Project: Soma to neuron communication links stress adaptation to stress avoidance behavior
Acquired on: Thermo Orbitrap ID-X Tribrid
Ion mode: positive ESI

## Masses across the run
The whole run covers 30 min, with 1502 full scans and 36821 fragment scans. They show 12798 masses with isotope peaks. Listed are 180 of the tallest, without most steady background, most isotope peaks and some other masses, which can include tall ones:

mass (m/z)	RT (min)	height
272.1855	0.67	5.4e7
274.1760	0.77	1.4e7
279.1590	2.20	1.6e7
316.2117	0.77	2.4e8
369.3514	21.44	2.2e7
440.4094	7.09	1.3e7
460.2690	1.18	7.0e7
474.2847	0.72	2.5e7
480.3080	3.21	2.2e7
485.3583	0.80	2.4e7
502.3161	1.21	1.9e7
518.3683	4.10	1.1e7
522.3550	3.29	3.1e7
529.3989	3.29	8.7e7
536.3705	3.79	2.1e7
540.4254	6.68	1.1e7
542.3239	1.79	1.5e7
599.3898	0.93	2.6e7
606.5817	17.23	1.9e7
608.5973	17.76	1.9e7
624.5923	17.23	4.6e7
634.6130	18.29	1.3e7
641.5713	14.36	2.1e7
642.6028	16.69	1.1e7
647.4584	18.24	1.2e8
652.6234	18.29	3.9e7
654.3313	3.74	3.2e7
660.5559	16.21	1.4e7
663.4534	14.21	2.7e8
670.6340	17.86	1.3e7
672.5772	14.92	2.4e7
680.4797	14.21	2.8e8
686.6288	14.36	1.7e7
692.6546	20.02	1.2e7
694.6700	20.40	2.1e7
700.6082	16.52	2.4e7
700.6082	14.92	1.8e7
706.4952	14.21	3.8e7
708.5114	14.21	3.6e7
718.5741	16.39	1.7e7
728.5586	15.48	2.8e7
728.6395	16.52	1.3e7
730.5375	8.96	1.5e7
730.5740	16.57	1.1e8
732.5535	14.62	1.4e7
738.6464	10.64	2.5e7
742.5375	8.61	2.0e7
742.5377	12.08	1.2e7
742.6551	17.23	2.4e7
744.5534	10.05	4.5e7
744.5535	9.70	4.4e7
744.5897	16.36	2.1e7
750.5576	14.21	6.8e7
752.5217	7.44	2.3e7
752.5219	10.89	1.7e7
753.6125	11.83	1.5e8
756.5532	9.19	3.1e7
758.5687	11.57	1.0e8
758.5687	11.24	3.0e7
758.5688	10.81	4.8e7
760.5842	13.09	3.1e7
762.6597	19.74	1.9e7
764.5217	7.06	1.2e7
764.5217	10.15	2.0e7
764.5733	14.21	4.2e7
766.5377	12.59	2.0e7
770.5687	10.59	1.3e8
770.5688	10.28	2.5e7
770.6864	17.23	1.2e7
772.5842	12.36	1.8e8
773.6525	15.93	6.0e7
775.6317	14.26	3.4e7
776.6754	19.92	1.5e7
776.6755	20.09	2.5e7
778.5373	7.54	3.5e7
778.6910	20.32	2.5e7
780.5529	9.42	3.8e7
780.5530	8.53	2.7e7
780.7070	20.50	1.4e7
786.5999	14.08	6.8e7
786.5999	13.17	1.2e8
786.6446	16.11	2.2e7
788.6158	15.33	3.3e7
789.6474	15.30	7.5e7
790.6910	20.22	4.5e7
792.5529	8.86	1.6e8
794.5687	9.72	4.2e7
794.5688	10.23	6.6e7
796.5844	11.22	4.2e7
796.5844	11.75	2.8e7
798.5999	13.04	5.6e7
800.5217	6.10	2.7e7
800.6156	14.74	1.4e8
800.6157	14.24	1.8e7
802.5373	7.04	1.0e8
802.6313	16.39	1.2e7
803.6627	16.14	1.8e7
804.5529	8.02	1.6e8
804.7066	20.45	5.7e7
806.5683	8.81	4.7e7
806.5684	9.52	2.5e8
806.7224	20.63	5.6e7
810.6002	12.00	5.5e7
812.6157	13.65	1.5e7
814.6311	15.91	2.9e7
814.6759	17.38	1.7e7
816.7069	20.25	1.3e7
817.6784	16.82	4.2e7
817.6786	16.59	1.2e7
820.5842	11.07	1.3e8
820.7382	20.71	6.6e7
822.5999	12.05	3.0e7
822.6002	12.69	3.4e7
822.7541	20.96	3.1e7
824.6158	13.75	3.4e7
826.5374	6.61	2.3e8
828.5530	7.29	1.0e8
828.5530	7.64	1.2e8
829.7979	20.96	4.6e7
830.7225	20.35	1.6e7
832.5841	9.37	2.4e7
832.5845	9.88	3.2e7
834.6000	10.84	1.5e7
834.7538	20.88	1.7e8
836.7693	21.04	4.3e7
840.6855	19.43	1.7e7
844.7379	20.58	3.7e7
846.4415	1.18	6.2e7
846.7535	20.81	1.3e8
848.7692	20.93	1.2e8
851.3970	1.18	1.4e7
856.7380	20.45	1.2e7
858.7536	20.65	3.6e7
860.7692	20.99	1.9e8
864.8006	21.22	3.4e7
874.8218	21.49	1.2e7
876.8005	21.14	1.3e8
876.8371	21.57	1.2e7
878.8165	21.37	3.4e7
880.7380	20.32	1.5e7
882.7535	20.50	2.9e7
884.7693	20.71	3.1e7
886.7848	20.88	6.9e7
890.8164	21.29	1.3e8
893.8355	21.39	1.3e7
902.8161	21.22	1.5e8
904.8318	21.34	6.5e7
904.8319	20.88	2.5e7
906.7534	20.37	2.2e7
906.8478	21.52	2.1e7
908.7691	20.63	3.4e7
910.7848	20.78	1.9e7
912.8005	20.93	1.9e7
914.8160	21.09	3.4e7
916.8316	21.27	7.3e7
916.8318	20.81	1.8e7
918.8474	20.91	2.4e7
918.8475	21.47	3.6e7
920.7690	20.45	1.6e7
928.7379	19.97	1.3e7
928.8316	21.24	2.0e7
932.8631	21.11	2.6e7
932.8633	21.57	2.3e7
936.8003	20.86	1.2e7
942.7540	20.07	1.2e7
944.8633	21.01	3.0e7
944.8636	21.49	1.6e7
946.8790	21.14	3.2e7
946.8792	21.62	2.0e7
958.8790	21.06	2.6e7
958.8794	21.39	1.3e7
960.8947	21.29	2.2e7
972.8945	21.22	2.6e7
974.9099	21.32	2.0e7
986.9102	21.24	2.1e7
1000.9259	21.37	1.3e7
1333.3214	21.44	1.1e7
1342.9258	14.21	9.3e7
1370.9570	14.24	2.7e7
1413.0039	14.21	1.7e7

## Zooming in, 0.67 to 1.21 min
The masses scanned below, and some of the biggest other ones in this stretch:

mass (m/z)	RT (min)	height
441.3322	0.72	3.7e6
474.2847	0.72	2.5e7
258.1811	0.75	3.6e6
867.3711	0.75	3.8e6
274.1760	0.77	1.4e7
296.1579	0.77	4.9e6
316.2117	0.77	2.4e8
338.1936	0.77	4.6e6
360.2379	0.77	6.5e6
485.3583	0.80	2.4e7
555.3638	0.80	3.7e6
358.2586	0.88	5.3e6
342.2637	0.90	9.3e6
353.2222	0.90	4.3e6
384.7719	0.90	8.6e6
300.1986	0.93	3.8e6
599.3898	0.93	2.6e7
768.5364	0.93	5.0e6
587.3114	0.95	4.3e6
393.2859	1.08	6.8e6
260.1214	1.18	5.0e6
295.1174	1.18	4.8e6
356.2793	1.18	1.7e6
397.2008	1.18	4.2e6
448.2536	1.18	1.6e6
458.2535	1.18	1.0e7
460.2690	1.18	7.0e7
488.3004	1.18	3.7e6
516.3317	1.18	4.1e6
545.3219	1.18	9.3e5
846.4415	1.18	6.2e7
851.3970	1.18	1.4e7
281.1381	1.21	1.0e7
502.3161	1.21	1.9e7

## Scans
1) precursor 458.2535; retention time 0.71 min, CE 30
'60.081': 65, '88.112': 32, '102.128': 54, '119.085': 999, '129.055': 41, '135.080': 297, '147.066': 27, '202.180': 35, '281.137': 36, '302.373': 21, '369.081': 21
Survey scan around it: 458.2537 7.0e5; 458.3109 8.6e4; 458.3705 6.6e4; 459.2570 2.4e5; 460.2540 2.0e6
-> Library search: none. Candidate ion formulas, none certain: C26H36NO6+, score 0.87. By mass alone: 135.080 C9H11O+, 119.085 C9H11+, 102.128 C6H16N+, 60.081 C3H10N+.

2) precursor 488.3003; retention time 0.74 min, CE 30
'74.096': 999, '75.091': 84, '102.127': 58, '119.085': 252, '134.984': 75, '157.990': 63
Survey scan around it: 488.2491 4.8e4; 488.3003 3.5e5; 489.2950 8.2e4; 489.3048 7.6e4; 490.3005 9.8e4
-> Tentative composition C28H42NO6+. A better scan would help confirm this.

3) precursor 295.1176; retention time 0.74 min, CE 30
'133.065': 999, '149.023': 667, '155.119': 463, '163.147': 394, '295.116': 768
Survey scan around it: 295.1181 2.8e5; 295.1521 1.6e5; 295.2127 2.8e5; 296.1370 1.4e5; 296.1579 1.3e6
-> Tentative composition C15H19O6+. A better scan would help confirm this. The spectrum may be mixed.

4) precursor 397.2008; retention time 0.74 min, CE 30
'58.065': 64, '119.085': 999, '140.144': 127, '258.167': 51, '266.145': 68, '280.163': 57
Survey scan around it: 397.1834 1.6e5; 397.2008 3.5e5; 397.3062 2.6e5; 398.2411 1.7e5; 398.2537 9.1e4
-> Composition C24H29O5+; not identified further. A better scan would help confirm this. The spectrum may be mixed.
Chance of each structure for C24H30O6 [M+H-H2O]+: Dimethyldibenzylidene sorbitol, Cc1ccc(C2OC3COC(c4ccc(C)c(C)c4)OC3C(C(O)CO)O2)cc1C (0.17); Cc1ccc(C)c(C2OC3COC(c4cc(C)ccc4C)OC3C(C(O)CO)O2)c1 (0.06); other (0.77)

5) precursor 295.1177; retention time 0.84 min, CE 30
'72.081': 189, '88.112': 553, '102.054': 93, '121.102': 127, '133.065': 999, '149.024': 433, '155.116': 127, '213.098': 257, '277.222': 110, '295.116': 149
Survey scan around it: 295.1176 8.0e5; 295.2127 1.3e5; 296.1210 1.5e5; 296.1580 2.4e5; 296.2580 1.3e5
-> Tentative composition C15H19O6+. A better scan would help confirm this.

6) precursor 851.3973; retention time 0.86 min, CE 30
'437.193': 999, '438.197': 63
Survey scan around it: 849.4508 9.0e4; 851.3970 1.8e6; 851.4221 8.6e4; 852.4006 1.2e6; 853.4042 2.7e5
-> Tentative composition C48H60NaO12+.

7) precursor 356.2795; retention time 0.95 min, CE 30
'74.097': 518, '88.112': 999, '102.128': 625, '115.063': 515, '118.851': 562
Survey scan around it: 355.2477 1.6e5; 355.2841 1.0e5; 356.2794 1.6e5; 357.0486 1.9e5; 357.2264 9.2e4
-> Tentative composition C20H38NO4+. The spectrum may be mixed.

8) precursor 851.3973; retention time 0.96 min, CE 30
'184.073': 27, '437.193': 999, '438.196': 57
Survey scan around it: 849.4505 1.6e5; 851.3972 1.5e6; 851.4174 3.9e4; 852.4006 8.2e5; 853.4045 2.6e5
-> Tentative composition C48H60NaO12+.

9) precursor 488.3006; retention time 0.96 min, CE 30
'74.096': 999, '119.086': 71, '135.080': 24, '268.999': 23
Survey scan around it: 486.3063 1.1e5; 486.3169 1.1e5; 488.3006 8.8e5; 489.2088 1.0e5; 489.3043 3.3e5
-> Tentative composition C28H42NO6+. A better scan would help confirm this.

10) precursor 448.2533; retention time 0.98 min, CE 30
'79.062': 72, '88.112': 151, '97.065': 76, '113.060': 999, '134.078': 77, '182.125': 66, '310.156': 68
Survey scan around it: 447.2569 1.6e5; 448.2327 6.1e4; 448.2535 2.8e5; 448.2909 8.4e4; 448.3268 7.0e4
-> Tentative composition C21H38NO9+. Another ion of the same compound would help confirm this.

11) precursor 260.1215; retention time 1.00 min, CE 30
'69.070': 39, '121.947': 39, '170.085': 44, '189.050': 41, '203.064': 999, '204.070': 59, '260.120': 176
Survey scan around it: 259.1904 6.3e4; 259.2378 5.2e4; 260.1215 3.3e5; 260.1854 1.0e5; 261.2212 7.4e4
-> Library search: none. Candidate ion formulas, none certain: C14H18N3S+, score 0.74.

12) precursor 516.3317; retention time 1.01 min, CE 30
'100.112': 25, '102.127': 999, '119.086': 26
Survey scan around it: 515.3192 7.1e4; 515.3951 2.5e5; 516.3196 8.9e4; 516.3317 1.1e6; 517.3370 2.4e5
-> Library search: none. Candidate ion formulas, none certain: C30H46NO6+, score 0.82. By mass alone: 102.127 C6H16N+.

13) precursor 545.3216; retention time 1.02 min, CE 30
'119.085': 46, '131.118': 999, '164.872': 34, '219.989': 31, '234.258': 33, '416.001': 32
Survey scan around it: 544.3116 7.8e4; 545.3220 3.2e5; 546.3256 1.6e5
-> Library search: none. Candidate ion formulas, none certain: C30H45N2O7+, score 0.34. By mass alone: 131.118 C6H15N2O+.

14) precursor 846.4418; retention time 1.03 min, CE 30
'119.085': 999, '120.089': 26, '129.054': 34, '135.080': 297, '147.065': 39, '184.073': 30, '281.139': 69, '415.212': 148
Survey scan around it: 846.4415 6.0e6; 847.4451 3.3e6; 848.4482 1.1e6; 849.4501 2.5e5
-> Tentative composition C48H64NO12+. Another ion of the same compound would help confirm this.

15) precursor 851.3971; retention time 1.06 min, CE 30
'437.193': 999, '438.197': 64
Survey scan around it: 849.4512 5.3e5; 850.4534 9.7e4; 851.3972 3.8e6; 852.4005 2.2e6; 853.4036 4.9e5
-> Tentative composition C48H60NaO12+.

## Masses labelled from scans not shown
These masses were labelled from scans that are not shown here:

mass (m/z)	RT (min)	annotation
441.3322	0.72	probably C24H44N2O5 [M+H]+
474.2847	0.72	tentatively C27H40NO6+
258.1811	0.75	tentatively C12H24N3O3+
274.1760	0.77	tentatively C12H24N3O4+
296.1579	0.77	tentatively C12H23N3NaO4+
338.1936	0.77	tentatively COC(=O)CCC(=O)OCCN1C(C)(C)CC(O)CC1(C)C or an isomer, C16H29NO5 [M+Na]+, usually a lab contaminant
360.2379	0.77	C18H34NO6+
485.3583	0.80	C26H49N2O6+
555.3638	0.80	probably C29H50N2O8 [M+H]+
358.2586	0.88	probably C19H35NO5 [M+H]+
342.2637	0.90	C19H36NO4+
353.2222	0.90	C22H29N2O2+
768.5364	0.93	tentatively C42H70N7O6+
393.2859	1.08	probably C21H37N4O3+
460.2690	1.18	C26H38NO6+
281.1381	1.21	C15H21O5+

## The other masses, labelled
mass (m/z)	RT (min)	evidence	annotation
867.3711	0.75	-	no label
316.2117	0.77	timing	probably [M+H]+ of the molecule that gives 338.1936 (tentatively COC(=O)CCC(=O)OCCN1C(C)(C)CC(O)CC1(C)C or an isomer), usually a lab contaminant
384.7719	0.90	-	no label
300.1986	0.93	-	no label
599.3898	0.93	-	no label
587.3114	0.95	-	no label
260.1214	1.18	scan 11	no label
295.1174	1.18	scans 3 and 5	tentatively C15H19O6+ (the spectrum may be mixed)
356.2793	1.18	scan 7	tentatively C20H38NO4+ (the spectrum may be mixed)
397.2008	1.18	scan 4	probably C24H29O5+ (the spectrum may be mixed)
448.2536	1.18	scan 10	tentatively C21H38NO9+
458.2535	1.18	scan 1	no label
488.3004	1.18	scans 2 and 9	tentatively C28H42NO6+
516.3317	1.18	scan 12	no label
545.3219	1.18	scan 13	no label
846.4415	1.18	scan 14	tentatively C48H64NO12+
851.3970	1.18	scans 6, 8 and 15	tentatively C48H60NaO12+
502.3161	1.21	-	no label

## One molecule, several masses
- At 0.77 min, 2 masses probably come from one molecule, tentatively COC(=O)CCC(=O)OCCN1C(C)(C)CC(O)CC1(C)C or an isomer (C16H29NO5), usually a lab contaminant: 338.1936 [M+Na]+ and 316.2117 [M+H]+.